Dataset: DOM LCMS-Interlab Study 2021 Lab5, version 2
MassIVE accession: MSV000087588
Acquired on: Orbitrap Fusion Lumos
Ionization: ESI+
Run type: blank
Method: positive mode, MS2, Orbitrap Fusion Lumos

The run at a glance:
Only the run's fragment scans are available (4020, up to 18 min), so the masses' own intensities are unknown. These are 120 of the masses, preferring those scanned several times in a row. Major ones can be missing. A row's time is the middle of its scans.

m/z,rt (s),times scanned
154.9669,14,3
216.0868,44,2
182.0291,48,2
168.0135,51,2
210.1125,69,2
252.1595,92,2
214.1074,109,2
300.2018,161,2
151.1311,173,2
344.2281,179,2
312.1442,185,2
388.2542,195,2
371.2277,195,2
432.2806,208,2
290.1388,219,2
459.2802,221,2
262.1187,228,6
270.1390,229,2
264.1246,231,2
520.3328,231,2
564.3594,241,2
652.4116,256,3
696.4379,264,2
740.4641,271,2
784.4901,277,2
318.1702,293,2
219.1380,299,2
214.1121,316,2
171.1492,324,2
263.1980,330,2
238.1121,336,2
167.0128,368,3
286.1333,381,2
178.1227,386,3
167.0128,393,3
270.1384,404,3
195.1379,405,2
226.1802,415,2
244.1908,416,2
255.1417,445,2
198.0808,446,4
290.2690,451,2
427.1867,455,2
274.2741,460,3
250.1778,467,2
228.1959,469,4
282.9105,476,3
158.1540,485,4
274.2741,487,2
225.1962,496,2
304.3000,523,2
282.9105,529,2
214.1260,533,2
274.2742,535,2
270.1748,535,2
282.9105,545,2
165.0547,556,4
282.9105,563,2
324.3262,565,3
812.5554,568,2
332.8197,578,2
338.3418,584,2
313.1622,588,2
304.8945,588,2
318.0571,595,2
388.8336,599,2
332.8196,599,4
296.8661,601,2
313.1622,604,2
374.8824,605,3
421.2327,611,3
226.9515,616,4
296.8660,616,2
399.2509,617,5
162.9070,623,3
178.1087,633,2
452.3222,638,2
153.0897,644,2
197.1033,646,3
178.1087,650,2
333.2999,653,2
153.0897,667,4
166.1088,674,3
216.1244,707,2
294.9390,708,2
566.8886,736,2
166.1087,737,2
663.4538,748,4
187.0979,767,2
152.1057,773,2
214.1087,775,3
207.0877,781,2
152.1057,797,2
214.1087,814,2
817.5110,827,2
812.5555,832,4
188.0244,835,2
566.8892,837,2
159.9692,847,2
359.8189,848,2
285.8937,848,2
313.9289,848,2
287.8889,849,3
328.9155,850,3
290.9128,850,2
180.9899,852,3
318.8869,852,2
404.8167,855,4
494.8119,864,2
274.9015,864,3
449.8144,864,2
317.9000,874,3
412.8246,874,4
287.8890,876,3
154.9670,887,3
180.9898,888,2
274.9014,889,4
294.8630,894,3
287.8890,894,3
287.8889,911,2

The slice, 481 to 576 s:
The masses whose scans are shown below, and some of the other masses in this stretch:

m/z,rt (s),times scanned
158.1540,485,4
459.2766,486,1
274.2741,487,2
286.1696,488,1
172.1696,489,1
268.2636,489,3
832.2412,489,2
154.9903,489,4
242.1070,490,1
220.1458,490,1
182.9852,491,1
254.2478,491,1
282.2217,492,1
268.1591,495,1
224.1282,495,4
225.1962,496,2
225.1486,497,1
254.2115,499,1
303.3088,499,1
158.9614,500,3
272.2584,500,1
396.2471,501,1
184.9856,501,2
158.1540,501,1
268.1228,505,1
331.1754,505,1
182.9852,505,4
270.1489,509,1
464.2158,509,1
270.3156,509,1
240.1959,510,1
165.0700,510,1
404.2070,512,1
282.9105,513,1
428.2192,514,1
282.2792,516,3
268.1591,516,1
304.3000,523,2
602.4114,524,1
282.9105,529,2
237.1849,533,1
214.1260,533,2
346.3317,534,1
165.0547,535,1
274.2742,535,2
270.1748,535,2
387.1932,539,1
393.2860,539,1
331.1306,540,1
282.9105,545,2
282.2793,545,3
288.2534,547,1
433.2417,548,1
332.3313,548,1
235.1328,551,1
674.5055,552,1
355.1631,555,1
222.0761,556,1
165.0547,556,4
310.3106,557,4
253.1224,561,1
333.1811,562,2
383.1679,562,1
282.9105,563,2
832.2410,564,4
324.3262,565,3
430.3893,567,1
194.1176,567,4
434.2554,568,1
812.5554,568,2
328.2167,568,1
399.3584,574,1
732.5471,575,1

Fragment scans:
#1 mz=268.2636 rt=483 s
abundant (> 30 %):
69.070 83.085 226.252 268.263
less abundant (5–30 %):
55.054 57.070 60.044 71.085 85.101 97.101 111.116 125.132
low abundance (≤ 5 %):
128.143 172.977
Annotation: C17H34NO+; most likely C17H33NO as [M+H]+. No structure assigned. (p = 0.77).
Assigned peaks: 268.263 C17H34NO+ (precursor) | 226.252 C15H32N+ loss of C2H2O | 128.143 C8H18N+ loss of C9H16O | 125.132 C9H17+ loss of C8H17NO | 111.116 C8H15+ loss of C9H19NO | 97.101 C7H13+ loss of C10H21NO | 85.101 C6H13+ loss of C11H21NO | 83.085 C6H11+ loss of C11H23NO | 71.085 C5H11+ loss of C12H23NO | 69.070 C5H9+ loss of C12H25NO | 60.044 C2H6NO+ | 57.070 C4H9+ | 55.054 C4H7+
Chance of each structure for C17H33NO [M+H]+: 0.26 N-[(E)-pentadec-2-enyl]acetamide, CCCCCCCCCCCCC=CCNC(C)=O | 0.74 something else

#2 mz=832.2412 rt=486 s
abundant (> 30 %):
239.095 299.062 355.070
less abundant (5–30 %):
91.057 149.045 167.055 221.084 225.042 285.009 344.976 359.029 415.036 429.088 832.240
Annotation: Reads as siloxane background ion. (p = 0.95)

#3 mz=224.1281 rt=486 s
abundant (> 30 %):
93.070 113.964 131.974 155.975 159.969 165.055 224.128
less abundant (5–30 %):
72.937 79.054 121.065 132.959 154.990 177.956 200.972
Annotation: Ion formula probably C12H18NO3+. This scan alone may not settle the call. Much of the strong signal is not assigned to this ion.

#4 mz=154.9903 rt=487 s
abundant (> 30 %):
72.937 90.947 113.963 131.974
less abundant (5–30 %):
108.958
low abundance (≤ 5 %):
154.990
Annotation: Reads as inorganic or metal-containing ion. (p = 0.80)

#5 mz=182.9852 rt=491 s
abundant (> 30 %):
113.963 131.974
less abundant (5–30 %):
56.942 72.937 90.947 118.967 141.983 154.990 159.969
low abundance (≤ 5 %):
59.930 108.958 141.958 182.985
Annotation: Reads as inorganic or metal-containing ion. (p = 0.80)

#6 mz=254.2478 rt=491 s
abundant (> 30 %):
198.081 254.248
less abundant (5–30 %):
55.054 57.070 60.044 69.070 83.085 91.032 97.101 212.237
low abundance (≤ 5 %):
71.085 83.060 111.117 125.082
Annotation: Ion formula C16H32NO+; adduct and structure open.

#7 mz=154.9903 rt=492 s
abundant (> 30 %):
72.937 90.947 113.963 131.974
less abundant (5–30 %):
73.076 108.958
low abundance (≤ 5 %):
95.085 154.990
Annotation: Reads as inorganic or metal-containing ion. (p = 0.80)

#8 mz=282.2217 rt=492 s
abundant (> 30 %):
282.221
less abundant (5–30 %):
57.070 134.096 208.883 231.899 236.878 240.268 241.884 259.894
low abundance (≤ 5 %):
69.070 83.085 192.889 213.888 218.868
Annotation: Ion formula probably C20H28N+. The call may need more than this one scan.

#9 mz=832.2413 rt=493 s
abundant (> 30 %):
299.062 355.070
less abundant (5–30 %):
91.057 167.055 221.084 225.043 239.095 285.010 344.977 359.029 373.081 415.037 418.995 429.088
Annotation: Reads as siloxane background ion. (p = 0.95)

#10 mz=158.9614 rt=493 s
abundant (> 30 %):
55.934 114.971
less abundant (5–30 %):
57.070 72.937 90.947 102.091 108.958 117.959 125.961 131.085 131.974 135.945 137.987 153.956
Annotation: Reads as salt cluster ion. (p = 0.80)

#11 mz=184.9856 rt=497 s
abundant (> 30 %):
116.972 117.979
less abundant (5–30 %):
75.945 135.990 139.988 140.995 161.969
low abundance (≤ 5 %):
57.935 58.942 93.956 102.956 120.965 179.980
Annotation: Reads as inorganic or metal-containing ion. (p = 0.80)

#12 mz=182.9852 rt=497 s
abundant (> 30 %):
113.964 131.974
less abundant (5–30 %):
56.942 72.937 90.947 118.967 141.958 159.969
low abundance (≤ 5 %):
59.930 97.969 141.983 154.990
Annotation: Reads as inorganic or metal-containing ion. (p = 0.80)

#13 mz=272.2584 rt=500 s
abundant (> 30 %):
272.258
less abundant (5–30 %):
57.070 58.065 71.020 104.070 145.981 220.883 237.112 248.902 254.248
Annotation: C16H34NO2+; most likely C16H33NO2 as [M+H]+. No structure assigned. (p = 0.95). Class: Carboxylic acids and derivatives.
Assigned peaks: 272.258 C16H34NO2+ (precursor) | 254.248 C16H32NO+ loss of H2O | 104.070 C4H10NO2+ loss of C12H24 | 58.065 C3H8N+ | 57.070 C4H9+

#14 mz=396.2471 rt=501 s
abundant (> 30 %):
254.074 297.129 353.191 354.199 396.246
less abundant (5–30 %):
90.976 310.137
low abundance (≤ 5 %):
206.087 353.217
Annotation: Ion formula probably C24H34N3S+. (p = 0.65).
Assigned peaks: 396.246 C24H34N3S+ (precursor) | 354.199 C21H28N3S+ loss of C3H6 | 353.191 C21H27N3S+• | 310.137 C18H20N3S+ loss of C6H14 | 297.129 C17H19N3S+• | 254.074 C14H12N3S+ loss of C10H22

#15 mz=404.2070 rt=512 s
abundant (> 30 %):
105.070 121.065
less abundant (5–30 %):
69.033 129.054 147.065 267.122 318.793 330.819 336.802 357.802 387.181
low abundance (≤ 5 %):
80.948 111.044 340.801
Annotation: C22H30NO6+; most likely C22H26O6 as [M+NH4]+. No structure assigned. (p = 0.92).
Assigned peaks: 267.122 C14H19O5+ loss of C8H11NO | 147.065 C6H11O4+ | 129.054 C6H9O3+ | 121.065 C8H9O+ | 111.044 C6H7O2+ | 105.070 C8H9+ | 69.033 C4H5O+
Chance of each structure for C22H26O6 [M+NH4]+: 0.47 Cc1ccc(C2OC3COC(c4ccc(C)cc4)OC3C(C(O)CO)O2)cc1 | 0.09 Cc1ccc(C2OCC(C(O)C(O)C3COC(c4ccc(C)cc4)O3)O2)cc1 | 0.04 Cc1ccccc1C1OC2COC(c3ccccc3C)OC2C(C(O)CO)O1 | 0.03 Cc1ccc(C2OCC(C3OC(c4ccc(C)cc4)OC3C(O)CO)O2)cc1 | 0.37 something else

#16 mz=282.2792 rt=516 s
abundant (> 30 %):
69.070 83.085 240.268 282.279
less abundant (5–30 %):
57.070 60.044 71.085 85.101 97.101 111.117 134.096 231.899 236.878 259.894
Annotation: Ion formula C18H36NO+; adduct and structure open. (p = 1.00).
Assigned peaks: 282.279 C18H36NO+ (precursor) | 240.268 C16H34N+ loss of C2H2O | 111.117 C8H15+ loss of C10H21NO | 97.101 C7H13+ loss of C11H23NO | 85.101 C6H13+ loss of C12H23NO | 83.085 C6H11+ loss of C12H25NO | 71.085 C5H11+ | 69.070 C5H9+ | 60.044 C2H6NO+ | 57.070 C4H9+
Chance of each structure: 0.09 CCCCCCC=CCCCCCCCCNC(C)=O as [M+H]+ (in silico) | 0.03 N-[(2S,3R)-3-hydroxyhexadecan-2-yl]acetamide, CCCCCCCCCCCCCC(O)C(C)NC(C)=O as [M+H-H2O]+ | 0.88 something else

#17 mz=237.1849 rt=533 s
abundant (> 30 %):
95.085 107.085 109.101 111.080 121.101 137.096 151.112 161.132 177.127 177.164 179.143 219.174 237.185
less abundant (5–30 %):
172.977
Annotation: Ion formula C15H25O2+; adduct and structure open. (p = 1.00).
Assigned peaks: 237.185 C15H25O2+ (precursor) | 219.174 C15H23O+ loss of H2O | 179.143 C12H19O+ loss of C3H6O | 177.164 C13H21+ loss of C2H4O2 | 177.127 C12H17O+ loss of C3H8O | 161.132 C12H17+ loss of C3H8O2 | 151.112 C10H15O+ loss of C5H10O | 137.096 C9H13O+ loss of C6H12O | 121.101 C9H13+ loss of C6H12O2 | 111.080 C7H11O+ loss of C8H14O | 109.101 C8H13+ loss of C7H12O2 | 107.085 C8H11+ loss of C7H14O2 | 95.085 C7H11+ loss of C8H14O2

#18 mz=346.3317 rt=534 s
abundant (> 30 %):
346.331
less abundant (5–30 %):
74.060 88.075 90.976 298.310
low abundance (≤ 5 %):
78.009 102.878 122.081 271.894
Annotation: Ion formula C20H44NO3+; adduct and structure open. (p = 1.00). Class: Organonitrogen compounds.
Assigned peaks: 346.331 C20H44NO3+ (precursor) | 298.310 C19H40NO+ loss of CH4O2 | 122.081 C4H12NO3+ | 88.075 C4H10NO+ | 74.060 C3H8NO+
Chance of each structure for C20H44NO3 [M]+: 0.18 CCCCCCCCCCCCCCCC[N+](O)(CCO)CCO (in silico) | 0.82 something else

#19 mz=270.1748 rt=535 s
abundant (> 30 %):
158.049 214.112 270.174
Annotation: C12H24N5S+; most likely C12H23N5S as [M+H]+. No structure assigned. (p = 0.99). Class: Triazines.
Assigned peaks: 270.174 C12H24N5S+ (precursor) | 214.112 C8H16N5S+ loss of C4H8
Chance of each structure for C12H23N5S [M+H]+: 0.45 CSc1nc(NC(C)(C)C)nc(NC(C)(C)C)n1 | 0.55 something else

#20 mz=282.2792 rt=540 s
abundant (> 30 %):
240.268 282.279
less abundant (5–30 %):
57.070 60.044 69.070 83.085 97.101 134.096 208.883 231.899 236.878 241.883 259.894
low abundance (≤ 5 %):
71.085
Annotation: Ion formula C18H36NO+; adduct and structure open. (p = 1.00).
Assigned peaks: 282.279 C18H36NO+ (precursor) | 240.268 C16H34N+ loss of C2H2O | 97.101 C7H13+ loss of C11H23NO | 83.085 C6H11+ loss of C12H25NO | 71.085 C5H11+ | 69.070 C5H9+ | 60.044 C2H6NO+ | 57.070 C4H9+
Chance of each structure: 0.09 CCCCCCC=CCCCCCCCCNC(C)=O as [M+H]+ (in silico) | 0.03 N-[(2S,3R)-3-hydroxyhexadecan-2-yl]acetamide, CCCCCCCCCCCCCC(O)C(C)NC(C)=O as [M+H-H2O]+ | 0.88 something else

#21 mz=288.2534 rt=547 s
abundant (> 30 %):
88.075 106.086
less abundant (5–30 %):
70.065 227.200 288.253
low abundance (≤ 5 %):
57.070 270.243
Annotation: [M+H]+ of Lauryl diethanolamide (C16H33NO3); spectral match. CCCCCCCCCCCC(=O)N(CCO)CCO Branching and double-bond position are not determined by this spectrum. Compound class: Lipids and lipid-like molecules > Fatty Acyls.
Assigned peaks: 288.253 C16H34NO3+ (precursor) | 270.243 C16H32NO2+ loss of H2O | 227.200 C14H27O2+ loss of C2H7NO | 106.086 C4H12NO2+ loss of C12H22O | 88.075 C4H10NO+ | 70.065 C4H8N+ | 57.070 C4H9+

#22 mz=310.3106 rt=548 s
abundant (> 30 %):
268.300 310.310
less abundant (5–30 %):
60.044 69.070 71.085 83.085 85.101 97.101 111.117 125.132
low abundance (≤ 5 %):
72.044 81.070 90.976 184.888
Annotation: Ion formula C20H40NO+; adduct and structure open. (p = 1.00).
Assigned peaks: 310.310 C20H40NO+ (precursor) | 268.300 C18H38N+ loss of C2H2O | 125.132 C9H17+ loss of C11H23NO | 111.117 C8H15+ loss of C12H25NO | 97.101 C7H13+ | 85.101 C6H13+ | 83.085 C6H11+ | 81.070 C6H9+ | 72.044 C3H6NO+ | 71.085 C5H11+ | 69.070 C5H9+ | 60.044 C2H6NO+

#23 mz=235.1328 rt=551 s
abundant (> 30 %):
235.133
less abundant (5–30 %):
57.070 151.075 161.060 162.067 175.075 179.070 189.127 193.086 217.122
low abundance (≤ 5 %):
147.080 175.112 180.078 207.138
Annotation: Ion formula C14H19O3+; adduct and structure open. (p = 1.00).
Assigned peaks: 235.133 C14H19O3+ (precursor) | 217.122 C14H17O2+ loss of H2O | 207.138 C13H19O2+ loss of CO | 193.086 C11H13O3+ loss of C3H6 | 189.127 C13H17O+ loss of CH2O2 | 180.078 C10H12O3+• | 179.070 C10H11O3+ loss of C4H8 | 175.112 C12H15O+ loss of C2H4O2 | 175.075 C11H11O2+ loss of C3H8O | 162.067 C10H10O2+• | 161.060 C10H9O2+ loss of C4H10O | 151.075 C9H11O2+ loss of C5H8O | 147.080 C10H11O+ loss of C4H8O2 | 57.070 C4H9+ loss of C10H10O3

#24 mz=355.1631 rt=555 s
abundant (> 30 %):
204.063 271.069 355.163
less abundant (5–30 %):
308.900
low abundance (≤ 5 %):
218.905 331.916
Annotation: [M+Na]+ of C18H24N2O4: Isoxaben, CCC(C)(CC)c1cc(NC(=O)c2c(OC)cccc2OC)on1. (p = 0.91). Class: Benzene and substituted derivatives.
Assigned peaks: 355.163 C18H24N2NaO4+ (precursor) | 271.069 C12H12N2NaO4+ loss of C6H12 | 204.063 C9H11NNaO3+ loss of C9H13NO
Chance of each structure for C18H24N2O4 [M+Na]+: 0.91 Isoxaben, CCC(C)(CC)c1cc(NC(=O)c2c(OC)cccc2OC)on1 | 0.09 something else

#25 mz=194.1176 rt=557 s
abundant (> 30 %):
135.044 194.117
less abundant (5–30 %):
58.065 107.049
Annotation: C11H16NO2+; most likely C11H16NO2 as [M]+. No structure assigned. (p = 0.88).
Assigned peaks: 194.117 C11H16NO2+ (precursor) | 135.044 C8H7O2+ loss of C3H9N | 107.049 C7H7O+ loss of C4H9NO | 58.065 C3H8N+ loss of C8H8O2
Chance of each structure for C11H16NO2 [M]+: 0.57 (4-carboxyphenyl)methyl-trimethylazanium, C[N+](C)(C)Cc1ccc(C(=O)O)cc1 | 0.06 (3-carboxyphenyl)methyl-trimethylazanium, C[N+](C)(C)Cc1cccc(C(=O)O)c1 | 0.37 something else

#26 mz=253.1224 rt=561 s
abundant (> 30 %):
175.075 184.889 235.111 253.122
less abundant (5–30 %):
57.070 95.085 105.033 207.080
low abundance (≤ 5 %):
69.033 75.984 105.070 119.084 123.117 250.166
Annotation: C17H17O2+; most likely C17H16O2 as [M+H]+. No structure assigned. (p = 0.96).
Assigned peaks: 253.122 C17H17O2+ (precursor) | 235.111 C17H15O+ loss of H2O | 207.080 C15H11O+ loss of C2H6O | 175.075 C11H11O2+ loss of C6H6 | 119.084 C9H11+ loss of C8H6O2 | 105.070 C8H9+ loss of C9H8O2 | 105.033 C7H5O+ loss of C10H12O | 95.085 C7H11+ loss of C10H6O2 | 57.070 C4H9+ loss of C13H8O2

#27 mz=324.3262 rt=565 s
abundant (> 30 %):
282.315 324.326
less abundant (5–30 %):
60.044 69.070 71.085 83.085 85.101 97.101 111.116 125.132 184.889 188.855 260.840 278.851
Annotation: Ion formula C21H42NO+; adduct and structure open. (p = 0.96).
Assigned peaks: 324.326 C21H42NO+ (precursor) | 282.315 C19H40N+ loss of C2H2O | 125.132 C9H17+ loss of C12H25NO | 111.116 C8H15+ | 97.101 C7H13+ | 85.101 C6H13+ | 83.085 C6H11+ | 71.085 C5H11+ | 69.070 C5H9+ | 60.044 C2H6NO+

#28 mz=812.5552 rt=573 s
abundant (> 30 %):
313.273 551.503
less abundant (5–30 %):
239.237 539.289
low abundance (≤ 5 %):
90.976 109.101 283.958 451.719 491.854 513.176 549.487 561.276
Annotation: [M+NH4]+ of SQDG 16:0_16:0, C41H78O12S (rule-based lipid annotation).
Assigned peaks: 551.503 C35H67O4+ | 539.289 C25H47O10S+ | 313.273 C19H37O3+ | 239.237 C16H31O+

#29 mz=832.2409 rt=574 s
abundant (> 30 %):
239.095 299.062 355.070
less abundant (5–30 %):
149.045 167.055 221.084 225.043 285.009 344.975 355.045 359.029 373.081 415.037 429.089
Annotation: Reads as siloxane background ion. (p = 0.95)

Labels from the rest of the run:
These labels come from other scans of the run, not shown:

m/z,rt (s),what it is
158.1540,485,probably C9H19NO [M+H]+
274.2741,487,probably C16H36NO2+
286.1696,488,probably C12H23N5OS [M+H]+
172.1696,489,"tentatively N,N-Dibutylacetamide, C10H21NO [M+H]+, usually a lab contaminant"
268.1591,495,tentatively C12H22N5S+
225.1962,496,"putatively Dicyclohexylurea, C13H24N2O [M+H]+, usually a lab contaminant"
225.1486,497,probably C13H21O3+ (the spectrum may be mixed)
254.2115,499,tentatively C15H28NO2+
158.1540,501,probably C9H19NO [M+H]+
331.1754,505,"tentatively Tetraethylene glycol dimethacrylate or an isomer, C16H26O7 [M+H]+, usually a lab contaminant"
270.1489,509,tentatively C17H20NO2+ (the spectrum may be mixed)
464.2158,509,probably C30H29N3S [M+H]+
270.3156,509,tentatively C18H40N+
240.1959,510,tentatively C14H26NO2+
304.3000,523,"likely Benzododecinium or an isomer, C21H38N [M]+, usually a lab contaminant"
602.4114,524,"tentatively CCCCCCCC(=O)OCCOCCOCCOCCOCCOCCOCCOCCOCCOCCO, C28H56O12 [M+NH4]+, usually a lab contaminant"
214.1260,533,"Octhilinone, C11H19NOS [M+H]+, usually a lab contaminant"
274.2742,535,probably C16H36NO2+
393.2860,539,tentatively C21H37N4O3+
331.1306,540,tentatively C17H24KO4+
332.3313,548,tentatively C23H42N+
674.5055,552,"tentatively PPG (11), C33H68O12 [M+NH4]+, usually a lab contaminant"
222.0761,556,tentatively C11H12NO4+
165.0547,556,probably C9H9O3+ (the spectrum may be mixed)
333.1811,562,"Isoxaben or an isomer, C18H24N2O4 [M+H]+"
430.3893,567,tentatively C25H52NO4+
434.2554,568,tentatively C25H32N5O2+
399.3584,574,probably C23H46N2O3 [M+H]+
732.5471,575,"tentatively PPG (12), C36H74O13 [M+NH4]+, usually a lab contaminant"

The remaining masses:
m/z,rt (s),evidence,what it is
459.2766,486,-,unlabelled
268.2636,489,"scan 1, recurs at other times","probably C17H33NO [M+H]+ (perhaps background, or a peak's tail)"
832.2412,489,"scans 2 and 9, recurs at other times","probably a siloxane background ion (perhaps background, or a peak's tail)"
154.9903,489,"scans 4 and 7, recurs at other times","probably an inorganic or metal-containing ion (perhaps background, or a peak's tail)"
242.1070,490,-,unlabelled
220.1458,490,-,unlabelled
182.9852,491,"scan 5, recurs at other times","probably an inorganic or metal-containing ion (perhaps background, or a peak's tail)"
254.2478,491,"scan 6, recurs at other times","probably C16H32NO+ (perhaps background, or a peak's tail)"
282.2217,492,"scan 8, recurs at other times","tentatively C20H28N+ (perhaps background, or a peak's tail)"
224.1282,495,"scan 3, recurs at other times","tentatively C12H18NO3+ (the spectrum may be mixed) (perhaps background, or a peak's tail)"
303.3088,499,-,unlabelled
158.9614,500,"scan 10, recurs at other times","probably a salt cluster ion (perhaps background, or a peak's tail)"
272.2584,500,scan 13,probably C16H33NO2 [M+H]+
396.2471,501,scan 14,tentatively C24H34N3S+
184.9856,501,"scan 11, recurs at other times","probably an inorganic or metal-containing ion (perhaps background, or a peak's tail)"
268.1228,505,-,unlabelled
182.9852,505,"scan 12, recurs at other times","probably an inorganic or metal-containing ion (perhaps background, or a peak's tail)"
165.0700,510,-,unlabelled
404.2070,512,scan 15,probably C22H26O6 [M+NH4]+
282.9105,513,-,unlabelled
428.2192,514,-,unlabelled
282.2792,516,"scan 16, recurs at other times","C18H36NO+ (perhaps background, or a peak's tail)"
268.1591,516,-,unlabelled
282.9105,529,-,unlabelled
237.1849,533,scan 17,C15H25O2+
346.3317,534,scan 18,C20H44NO3+
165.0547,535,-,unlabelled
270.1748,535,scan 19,probably C12H23N5S [M+H]+
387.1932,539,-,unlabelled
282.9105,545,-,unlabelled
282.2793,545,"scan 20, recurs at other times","C18H36NO+ (perhaps background, or a peak's tail)"
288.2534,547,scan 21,"putatively Lauryl diethanolamide or an isomer, C16H33NO3 [M+H]+, usually a lab contaminant"
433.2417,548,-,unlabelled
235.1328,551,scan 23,C14H19O3+
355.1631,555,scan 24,"Isoxaben, C18H24N2O4 [M+Na]+"
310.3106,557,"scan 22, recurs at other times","C20H40NO+ (perhaps background, or a peak's tail)"
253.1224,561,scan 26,probably C17H16O2 [M+H]+
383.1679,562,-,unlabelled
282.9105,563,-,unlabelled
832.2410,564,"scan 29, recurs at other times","probably a siloxane background ion (perhaps background, or a peak's tail)"
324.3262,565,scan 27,C21H42NO+
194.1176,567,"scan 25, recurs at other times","probably C11H16NO2 [M]+ (perhaps background, or a peak's tail)"
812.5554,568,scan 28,"SQDG 16:0_16:0, C41H78O12S [M+NH4]+"
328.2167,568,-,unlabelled